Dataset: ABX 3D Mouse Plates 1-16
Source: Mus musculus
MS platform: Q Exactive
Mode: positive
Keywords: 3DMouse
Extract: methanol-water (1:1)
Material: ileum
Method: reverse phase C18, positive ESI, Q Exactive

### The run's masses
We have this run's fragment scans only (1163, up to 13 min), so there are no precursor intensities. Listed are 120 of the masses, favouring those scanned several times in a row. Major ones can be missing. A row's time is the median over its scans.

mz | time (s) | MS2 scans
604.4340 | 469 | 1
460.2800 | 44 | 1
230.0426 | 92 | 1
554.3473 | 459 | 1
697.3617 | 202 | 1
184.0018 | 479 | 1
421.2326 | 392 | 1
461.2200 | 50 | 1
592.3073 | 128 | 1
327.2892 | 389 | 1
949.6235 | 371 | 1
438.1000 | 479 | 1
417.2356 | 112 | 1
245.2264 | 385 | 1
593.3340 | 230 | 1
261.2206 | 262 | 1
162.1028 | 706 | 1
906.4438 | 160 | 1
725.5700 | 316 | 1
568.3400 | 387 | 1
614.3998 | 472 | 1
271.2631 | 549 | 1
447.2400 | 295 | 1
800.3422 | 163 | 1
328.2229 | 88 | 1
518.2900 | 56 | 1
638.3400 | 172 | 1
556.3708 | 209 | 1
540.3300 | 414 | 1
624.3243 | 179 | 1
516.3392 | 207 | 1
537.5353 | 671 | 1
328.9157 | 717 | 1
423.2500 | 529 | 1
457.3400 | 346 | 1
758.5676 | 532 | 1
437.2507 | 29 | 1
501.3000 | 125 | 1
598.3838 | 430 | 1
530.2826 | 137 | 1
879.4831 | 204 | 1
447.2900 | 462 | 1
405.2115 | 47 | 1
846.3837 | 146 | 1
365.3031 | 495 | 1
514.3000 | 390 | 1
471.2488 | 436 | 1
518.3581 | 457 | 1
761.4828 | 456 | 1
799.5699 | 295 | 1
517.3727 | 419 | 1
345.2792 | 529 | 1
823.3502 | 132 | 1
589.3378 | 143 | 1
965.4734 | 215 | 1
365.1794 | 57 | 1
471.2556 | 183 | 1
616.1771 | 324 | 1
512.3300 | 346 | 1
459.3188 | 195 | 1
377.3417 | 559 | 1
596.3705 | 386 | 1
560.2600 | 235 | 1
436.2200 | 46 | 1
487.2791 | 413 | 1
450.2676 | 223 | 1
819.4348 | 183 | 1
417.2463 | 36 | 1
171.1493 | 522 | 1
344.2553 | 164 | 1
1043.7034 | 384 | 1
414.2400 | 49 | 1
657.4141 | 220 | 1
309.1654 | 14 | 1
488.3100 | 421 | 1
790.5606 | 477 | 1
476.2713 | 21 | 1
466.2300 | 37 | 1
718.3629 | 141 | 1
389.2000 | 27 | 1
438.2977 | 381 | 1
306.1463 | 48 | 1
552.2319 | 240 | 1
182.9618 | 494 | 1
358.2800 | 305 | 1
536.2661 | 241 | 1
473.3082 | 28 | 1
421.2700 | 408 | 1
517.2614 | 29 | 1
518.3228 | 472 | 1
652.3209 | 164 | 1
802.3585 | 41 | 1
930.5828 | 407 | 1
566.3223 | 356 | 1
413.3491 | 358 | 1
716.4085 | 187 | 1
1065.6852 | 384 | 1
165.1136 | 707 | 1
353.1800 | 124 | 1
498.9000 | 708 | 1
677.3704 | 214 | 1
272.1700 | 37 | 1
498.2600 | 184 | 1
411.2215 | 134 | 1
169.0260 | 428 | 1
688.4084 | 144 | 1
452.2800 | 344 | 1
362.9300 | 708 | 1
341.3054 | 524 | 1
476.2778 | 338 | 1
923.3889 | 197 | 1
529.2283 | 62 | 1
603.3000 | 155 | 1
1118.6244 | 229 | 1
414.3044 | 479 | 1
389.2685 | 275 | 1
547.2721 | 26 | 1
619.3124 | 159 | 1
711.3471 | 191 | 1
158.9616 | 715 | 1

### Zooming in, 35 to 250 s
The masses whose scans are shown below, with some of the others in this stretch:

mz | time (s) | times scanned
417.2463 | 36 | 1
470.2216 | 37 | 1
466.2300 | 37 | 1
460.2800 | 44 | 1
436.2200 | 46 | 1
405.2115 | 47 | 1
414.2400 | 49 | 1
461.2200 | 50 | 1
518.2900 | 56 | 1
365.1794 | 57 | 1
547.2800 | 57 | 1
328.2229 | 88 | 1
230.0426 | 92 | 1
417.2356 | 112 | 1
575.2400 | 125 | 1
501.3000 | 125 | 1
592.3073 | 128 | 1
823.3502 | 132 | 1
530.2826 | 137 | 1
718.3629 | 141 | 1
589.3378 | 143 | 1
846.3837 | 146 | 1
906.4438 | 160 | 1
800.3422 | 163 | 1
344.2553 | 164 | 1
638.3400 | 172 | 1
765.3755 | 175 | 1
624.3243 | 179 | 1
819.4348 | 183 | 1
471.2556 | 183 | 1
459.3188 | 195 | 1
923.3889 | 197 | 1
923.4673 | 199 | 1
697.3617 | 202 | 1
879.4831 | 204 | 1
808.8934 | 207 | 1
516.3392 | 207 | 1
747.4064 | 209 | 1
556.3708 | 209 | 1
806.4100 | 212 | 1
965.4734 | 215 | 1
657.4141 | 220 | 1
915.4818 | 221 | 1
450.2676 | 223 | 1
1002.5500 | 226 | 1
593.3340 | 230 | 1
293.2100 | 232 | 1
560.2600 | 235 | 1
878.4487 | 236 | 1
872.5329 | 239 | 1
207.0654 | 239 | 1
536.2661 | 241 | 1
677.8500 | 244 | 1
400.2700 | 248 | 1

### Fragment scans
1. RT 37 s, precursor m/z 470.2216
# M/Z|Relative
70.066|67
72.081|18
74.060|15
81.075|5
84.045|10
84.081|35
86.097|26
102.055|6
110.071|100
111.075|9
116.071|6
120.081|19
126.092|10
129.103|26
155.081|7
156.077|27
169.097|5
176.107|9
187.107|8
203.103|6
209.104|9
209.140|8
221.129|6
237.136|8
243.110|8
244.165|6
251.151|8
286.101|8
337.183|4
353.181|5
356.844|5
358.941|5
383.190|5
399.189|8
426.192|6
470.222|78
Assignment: Fragments with one fitting formula: 156.077 C6H10N3O2+, 126.092 C7H12NO+, 120.081 C8H10N+, 116.071 C5H10NO2+, 110.071 C5H8N3+, 102.055 C4H8NO2+, 86.097 C5H12N+, 84.081 C5H10N+, 84.045 C4H6NO+, 74.060 C3H8NO+, 72.081 C4H10N+, 70.066 C4H8N+. Possible markers: 120.081 (phenylalanine immonium), 110.071 (histidine immonium), 86.097 (leucine or isoleucine immonium).

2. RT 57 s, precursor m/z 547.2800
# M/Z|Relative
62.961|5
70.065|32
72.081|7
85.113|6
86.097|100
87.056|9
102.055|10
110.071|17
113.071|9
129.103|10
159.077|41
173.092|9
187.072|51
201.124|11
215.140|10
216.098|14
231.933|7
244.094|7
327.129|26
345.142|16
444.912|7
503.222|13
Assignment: Fragments with one fitting formula: 159.077 C6H11N2O3+, 113.071 C5H9N2O+, 110.071 C5H8N3+, 102.055 C4H8NO2+, 87.056 C3H7N2O+, 86.097 C5H12N+, 72.081 C4H10N+, 70.065 C4H8N+. Possible markers: 110.071 (histidine immonium), 86.097 (leucine or isoleucine immonium), 70.065 (proline immonium).

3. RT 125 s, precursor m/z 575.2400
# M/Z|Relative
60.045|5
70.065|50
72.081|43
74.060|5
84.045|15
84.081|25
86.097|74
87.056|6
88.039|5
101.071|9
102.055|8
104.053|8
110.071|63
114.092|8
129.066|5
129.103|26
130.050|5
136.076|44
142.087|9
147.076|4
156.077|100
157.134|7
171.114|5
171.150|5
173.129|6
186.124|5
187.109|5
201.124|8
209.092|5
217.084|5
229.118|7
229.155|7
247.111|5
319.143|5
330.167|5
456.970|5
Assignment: Ion formula probably C23H36N8NaO6S+. Another ion of the same compound would help confirm this. (p = 0.80).
Peak assignments:
  229.155 C11H21N2O3+
  209.092 C10H13N2O3+
  201.124 C9H17N2O3+
  187.109 C11H16NaO+
  186.124 C8H16N3O2+
  173.129 C8H17N2O2+
  171.150 C9H19N2O+
  157.134 C8H17N2O+
  156.077 C6H10N3O2+
  147.076 C5H11N2O3+
  142.087 C7H12NO2+
  136.076 C8H10NO+
  130.050 C5H8NO3+
  129.066 C5H9N2O2+
  114.092 C6H12NO+
  110.071 C5H8N3+
  104.053 C4H10NS+
  102.055 C4H8NO2+
  101.071 C4H9N2O+
  88.039 C3H6NO2+
  87.056 C3H7N2O+
  86.097 C5H12N+
  84.081 C5H10N+
  84.045 C4H6NO+
  74.060 C3H8NO+
  72.081 C4H10N+
  70.065 C4H8N+
  60.045 C2H6NO+

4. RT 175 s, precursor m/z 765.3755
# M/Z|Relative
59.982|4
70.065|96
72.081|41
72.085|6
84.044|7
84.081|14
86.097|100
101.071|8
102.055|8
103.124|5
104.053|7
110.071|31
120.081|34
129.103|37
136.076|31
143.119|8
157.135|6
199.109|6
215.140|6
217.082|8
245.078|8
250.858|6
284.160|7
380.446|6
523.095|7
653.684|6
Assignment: Likely formula C32H54N8O12 ([M+Na]+, ion C32H54N8NaO12+). Another ion of the same compound would help confirm this. (p = 0.88).
Peak assignments:
  217.082 C8H13N2O5+
  143.119 C7H15N2O+
  136.076 C8H10NO+
  120.081 C8H10N+
  110.071 C5H8N3+
  102.055 C4H8NO2+
  101.071 C4H9N2O+
  86.097 C5H12N+
  84.081 C5H10N+
  84.044 C4H6NO+
  72.081 C4H10N+
  70.065 C4H8N+

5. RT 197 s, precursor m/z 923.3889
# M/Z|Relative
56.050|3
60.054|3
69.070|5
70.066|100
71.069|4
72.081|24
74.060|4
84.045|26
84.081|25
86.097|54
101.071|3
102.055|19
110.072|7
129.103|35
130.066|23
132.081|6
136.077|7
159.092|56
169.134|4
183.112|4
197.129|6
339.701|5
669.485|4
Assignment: Fragments with one fitting formula: 159.092 C10H11N2+, 132.081 C9H10N+, 130.066 C9H8N+, 102.055 C4H8NO2+, 86.097 C5H12N+, 84.081 C5H10N+, 84.045 C4H6NO+, 72.081 C4H10N+, 70.066 C4H8N+, 69.070 C5H9+. Possible markers: 159.092 (tryptophan immonium), 130.066 (indole methylene), 86.097 (leucine or isoleucine immonium).

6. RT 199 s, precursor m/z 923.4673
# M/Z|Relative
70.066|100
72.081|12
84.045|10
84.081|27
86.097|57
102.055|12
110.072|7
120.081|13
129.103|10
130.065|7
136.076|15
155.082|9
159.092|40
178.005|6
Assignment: Fragments with one fitting formula: 159.092 C10H11N2+, 155.082 C7H11N2O2+, 136.076 C8H10NO+, 130.065 C9H8N+, 120.081 C8H10N+, 102.055 C4H8NO2+, 86.097 C5H12N+, 84.081 C5H10N+, 84.045 C4H6NO+, 72.081 C4H10N+, 70.066 C4H8N+. Possible markers: 159.092 (tryptophan immonium), 86.097 (leucine or isoleucine immonium), 84.081 (lysine or pipecolate immonium).

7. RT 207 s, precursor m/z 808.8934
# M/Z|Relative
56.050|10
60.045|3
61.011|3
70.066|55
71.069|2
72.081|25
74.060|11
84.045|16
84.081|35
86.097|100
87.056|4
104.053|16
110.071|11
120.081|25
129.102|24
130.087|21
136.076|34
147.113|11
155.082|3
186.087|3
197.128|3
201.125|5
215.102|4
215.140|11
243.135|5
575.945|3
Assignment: Fragments with one fitting formula: 147.113 C6H15N2O2+, 136.076 C8H10NO+, 130.087 C6H12NO2+, 120.081 C8H10N+, 110.071 C5H8N3+, 86.097 C5H12N+, 84.081 C5H10N+, 84.045 C4H6NO+, 74.060 C3H8NO+, 72.081 C4H10N+, 70.066 C4H8N+, 56.050 C3H6N+. Possible markers: 136.076 (tyrosine immonium), 120.081 (phenylalanine immonium), 86.097 (leucine or isoleucine immonium).

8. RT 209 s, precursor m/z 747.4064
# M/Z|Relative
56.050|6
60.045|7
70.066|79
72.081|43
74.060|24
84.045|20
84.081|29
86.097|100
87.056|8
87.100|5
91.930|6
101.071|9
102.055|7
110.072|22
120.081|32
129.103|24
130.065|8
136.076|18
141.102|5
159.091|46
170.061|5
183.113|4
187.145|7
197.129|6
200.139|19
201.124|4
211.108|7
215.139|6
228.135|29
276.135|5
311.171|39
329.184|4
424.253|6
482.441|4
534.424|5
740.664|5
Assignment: Fragments with one fitting formula: 159.091 C10H11N2+, 141.102 C7H13N2O+, 136.076 C8H10NO+, 130.065 C9H8N+, 120.081 C8H10N+, 110.072 C5H8N3+, 102.055 C4H8NO2+, 101.071 C4H9N2O+, 87.056 C3H7N2O+, 86.097 C5H12N+, 84.081 C5H10N+, 84.045 C4H6NO+, 74.060 C3H8NO+, 72.081 C4H10N+, 70.066 C4H8N+, 60.045 C2H6NO+, 56.050 C3H6N+. Possible markers: 159.091 (tryptophan immonium), 136.076 (tyrosine immonium), 120.081 (phenylalanine immonium).

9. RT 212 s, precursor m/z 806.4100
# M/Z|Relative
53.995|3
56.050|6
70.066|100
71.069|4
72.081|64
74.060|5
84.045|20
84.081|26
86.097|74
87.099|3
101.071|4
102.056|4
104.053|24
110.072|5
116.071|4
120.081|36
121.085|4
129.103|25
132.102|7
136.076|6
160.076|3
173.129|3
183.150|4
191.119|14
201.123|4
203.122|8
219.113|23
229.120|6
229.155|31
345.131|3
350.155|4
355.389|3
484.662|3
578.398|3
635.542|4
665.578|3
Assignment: Fragments with one fitting formula: 136.076 C8H10NO+, 132.102 C6H14NO2+, 120.081 C8H10N+, 86.097 C5H12N+, 84.081 C5H10N+, 84.045 C4H6NO+, 72.081 C4H10N+, 70.066 C4H8N+, 56.050 C3H6N+. Possible markers: 120.081 (phenylalanine immonium), 86.097 (leucine or isoleucine immonium), 84.081 (lysine or pipecolate immonium).

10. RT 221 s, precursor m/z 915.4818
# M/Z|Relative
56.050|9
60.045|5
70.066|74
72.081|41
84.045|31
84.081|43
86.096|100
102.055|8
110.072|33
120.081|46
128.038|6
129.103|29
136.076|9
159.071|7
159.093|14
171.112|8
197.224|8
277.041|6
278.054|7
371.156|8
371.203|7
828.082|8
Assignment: Fragments with one fitting formula: 136.076 C8H10NO+, 120.081 C8H10N+, 110.072 C5H8N3+, 102.055 C4H8NO2+, 86.096 C5H12N+, 84.081 C5H10N+, 84.045 C4H6NO+, 72.081 C4H10N+, 70.066 C4H8N+, 60.045 C2H6NO+, 56.050 C3H6N+. Possible markers: 120.081 (phenylalanine immonium), 110.072 (histidine immonium), 86.096 (leucine or isoleucine immonium).

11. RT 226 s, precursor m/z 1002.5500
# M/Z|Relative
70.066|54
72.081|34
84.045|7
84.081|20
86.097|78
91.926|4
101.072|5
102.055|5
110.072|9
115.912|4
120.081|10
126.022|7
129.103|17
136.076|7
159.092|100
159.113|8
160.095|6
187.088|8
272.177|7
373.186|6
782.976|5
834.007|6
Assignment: Fragments with one fitting formula: 159.092 C10H11N2+, 136.076 C8H10NO+, 120.081 C8H10N+, 110.072 C5H8N3+, 86.097 C5H12N+, 84.081 C5H10N+, 84.045 C4H6NO+, 72.081 C4H10N+, 70.066 C4H8N+. Possible markers: 159.092 (tryptophan immonium), 86.097 (leucine or isoleucine immonium), 84.081 (lysine or pipecolate immonium).

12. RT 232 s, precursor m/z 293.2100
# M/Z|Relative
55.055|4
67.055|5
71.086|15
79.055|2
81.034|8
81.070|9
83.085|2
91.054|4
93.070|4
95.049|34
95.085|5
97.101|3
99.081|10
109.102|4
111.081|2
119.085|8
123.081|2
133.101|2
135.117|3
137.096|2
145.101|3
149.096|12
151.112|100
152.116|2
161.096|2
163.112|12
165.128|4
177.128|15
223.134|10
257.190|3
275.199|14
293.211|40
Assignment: The ion is C18H29O3+. (p = 1.00).
Peak assignments:
  293.211 C18H29O3+ precursor
  223.134 C13H19O3+ (C5H10 lost)
  177.128 C12H17O+
  165.128 C11H17O+
  163.112 C11H15O+
  151.112 C10H15O+
  149.096 C10H13O+
  119.085 C9H11+
  99.081 C6H11O+
  95.085 C7H11+
  95.049 C6H7O+
  93.070 C7H9+
  81.070 C6H9+
  81.034 C5H5O+
  71.086 C5H11+
  67.055 C5H7+

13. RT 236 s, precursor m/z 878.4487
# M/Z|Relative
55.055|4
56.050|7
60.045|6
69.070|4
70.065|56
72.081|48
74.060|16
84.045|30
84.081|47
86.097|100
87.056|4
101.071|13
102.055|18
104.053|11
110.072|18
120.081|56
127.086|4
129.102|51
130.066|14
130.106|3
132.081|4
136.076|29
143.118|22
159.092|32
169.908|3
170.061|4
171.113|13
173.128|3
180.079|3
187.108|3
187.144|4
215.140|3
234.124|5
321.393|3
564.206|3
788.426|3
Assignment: Fragments with one fitting formula: 171.113 C8H15N2O2+, 159.092 C10H11N2+, 143.118 C7H15N2O+, 136.076 C8H10NO+, 130.066 C9H8N+, 120.081 C8H10N+, 110.072 C5H8N3+, 102.055 C4H8NO2+, 101.071 C4H9N2O+, 86.097 C5H12N+, 84.081 C5H10N+, 84.045 C4H6NO+, 74.060 C3H8NO+, 72.081 C4H10N+, 70.065 C4H8N+, 60.045 C2H6NO+, 56.050 C3H6N+. Possible markers: 159.092 (tryptophan immonium), 136.076 (tyrosine immonium), 120.081 (phenylalanine immonium).

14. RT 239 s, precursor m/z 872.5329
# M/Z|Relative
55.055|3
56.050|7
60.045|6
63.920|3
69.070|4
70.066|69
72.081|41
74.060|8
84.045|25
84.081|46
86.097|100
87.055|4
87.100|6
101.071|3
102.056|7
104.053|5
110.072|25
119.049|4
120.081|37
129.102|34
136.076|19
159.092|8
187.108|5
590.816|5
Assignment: Fragments with one fitting formula: 159.092 C10H11N2+, 136.076 C8H10NO+, 120.081 C8H10N+, 110.072 C5H8N3+, 102.056 C4H8NO2+, 86.097 C5H12N+, 84.081 C5H10N+, 84.045 C4H6NO+, 74.060 C3H8NO+, 72.081 C4H10N+, 70.066 C4H8N+, 60.045 C2H6NO+, 56.050 C3H6N+. Possible markers: 136.076 (tyrosine immonium), 120.081 (phenylalanine immonium), 110.072 (histidine immonium).

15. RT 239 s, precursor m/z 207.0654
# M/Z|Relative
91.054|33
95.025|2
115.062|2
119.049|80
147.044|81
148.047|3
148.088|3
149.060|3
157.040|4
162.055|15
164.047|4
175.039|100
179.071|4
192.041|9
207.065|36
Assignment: Level 2: Sinapic acid | C11H12O5 | [M+H-H2O]+ | O(C)c1cc(C=CC(=O)O)cc(OC)c1O. Belongs to Phenylpropanoids and polyketides > Cinnamic acids and derivatives.
Peak assignments:
  207.065 C11H11O4+ precursor
  179.071 C10H11O3+ (CO lost)
  175.039 C10H7O3+ (CH4O lost)
  147.044 C9H7O2+ coumaroyl acylium
  119.049 C8H7O+ (C3H4O3 lost)
  91.054 C7H7+ benzyl/tropylium

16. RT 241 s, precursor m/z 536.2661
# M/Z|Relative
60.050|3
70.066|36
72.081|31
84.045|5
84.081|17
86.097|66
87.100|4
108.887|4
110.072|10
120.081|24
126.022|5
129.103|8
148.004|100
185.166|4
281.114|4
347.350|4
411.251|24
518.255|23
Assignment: Likely formula C26H43NO7S ([M+Na]+, ion C26H43NNaO7S+). (p = 0.95). Likely class: Steroids and steroid derivatives.
Peak assignments:
  518.255 C26H41NNaO6S+ (H2O lost)
  411.251 C24H36NaO4+
  126.022 C2H8NO3S+
  120.081 C8H10N+
  86.097 C5H12N+
  84.081 C5H10N+
  84.045 C4H6NO+
  72.081 C4H10N+
  70.066 C4H8N+
Chance of each structure for C26H43NO7S [M+Na]+:
  7-oxo-taurodeoxycholate, CC(CCC(=O)NCCS(=O)(=O)O)C1CCC2C3C(=O)CC4CC(O)CCC4(C)C3CC(O)C12C, p=0.10
  not listed, p=0.90

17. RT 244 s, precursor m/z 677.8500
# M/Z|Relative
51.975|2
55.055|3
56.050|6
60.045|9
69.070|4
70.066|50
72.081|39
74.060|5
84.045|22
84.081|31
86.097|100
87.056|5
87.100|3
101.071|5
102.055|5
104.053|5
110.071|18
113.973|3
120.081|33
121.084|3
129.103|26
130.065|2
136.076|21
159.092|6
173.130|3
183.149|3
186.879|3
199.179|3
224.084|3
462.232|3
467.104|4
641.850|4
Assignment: Fragments with one fitting formula: 159.092 C10H11N2+, 136.076 C8H10NO+, 120.081 C8H10N+, 110.071 C5H8N3+, 87.056 C3H7N2O+, 86.097 C5H12N+, 84.081 C5H10N+, 84.045 C4H6NO+, 74.060 C3H8NO+, 72.081 C4H10N+, 70.066 C4H8N+, 60.045 C2H6NO+, 56.050 C3H6N+. Possible markers: 136.076 (tyrosine immonium), 120.081 (phenylalanine immonium), 110.071 (histidine immonium).

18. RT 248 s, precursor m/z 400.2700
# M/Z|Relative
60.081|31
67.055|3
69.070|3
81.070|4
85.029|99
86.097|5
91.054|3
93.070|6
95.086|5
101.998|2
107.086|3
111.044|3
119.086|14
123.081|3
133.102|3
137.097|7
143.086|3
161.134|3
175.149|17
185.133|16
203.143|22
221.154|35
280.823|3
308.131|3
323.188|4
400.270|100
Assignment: CAR 14:2;O2, C21H37NO6, [M+H]+; acylcarnitine by its class-specific fragments.
Peak assignments:
  400.270 C21H38NO6+ precursor
  221.154 C14H21O2+
  203.143 C14H19O+
  185.133 C14H17+
  175.149 C13H19+
  137.097 C9H13O+
  119.086 C9H11+
  95.086 C7H11+
  93.070 C7H9+
  86.097 C5H12N+
  85.029 C4H5O2+
  60.081 C3H10N+

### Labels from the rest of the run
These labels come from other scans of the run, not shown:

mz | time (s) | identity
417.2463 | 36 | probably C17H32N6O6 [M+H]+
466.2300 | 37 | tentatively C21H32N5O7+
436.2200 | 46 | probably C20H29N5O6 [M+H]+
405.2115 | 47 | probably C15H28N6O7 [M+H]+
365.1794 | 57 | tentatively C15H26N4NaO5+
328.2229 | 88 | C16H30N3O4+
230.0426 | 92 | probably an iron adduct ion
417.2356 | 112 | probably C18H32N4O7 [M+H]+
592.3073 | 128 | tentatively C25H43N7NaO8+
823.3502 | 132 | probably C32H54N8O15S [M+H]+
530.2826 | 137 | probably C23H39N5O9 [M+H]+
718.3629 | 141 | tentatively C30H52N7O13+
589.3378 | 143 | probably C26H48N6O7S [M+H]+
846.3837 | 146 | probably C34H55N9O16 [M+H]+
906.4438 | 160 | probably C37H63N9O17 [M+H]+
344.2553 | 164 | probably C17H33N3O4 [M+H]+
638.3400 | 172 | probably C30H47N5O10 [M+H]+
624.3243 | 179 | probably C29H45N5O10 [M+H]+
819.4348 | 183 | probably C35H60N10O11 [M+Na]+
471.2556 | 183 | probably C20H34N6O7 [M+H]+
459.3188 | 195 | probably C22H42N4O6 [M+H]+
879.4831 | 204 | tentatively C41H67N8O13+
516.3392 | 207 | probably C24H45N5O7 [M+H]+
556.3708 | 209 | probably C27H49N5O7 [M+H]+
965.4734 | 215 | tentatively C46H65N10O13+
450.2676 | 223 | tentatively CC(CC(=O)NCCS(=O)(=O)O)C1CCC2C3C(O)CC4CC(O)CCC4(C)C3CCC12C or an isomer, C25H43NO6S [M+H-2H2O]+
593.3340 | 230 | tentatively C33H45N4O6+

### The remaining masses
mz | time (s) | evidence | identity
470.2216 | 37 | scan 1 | unknown
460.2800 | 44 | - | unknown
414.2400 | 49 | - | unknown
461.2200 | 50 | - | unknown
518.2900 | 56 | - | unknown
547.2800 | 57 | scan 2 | unknown
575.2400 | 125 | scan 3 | tentatively C23H36N8NaO6S+
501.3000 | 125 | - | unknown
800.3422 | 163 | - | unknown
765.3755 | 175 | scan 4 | probably C32H54N8O12 [M+Na]+
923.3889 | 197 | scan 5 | unknown
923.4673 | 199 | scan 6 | unknown
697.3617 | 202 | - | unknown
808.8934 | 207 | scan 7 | unknown
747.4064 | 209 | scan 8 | unknown
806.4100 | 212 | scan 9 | unknown
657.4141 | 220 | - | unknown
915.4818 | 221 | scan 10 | unknown
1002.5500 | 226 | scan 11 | unknown
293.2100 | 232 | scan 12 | C18H29O3+
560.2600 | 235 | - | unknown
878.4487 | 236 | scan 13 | unknown
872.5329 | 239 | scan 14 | unknown
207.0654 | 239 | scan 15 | putatively Sinapic acid, C11H12O5 [M+H-H2O]+
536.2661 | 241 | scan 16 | probably C26H43NO7S [M+Na]+
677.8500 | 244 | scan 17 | unknown
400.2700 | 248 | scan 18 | CAR 14:2;O2, C21H37NO6 [M+H]+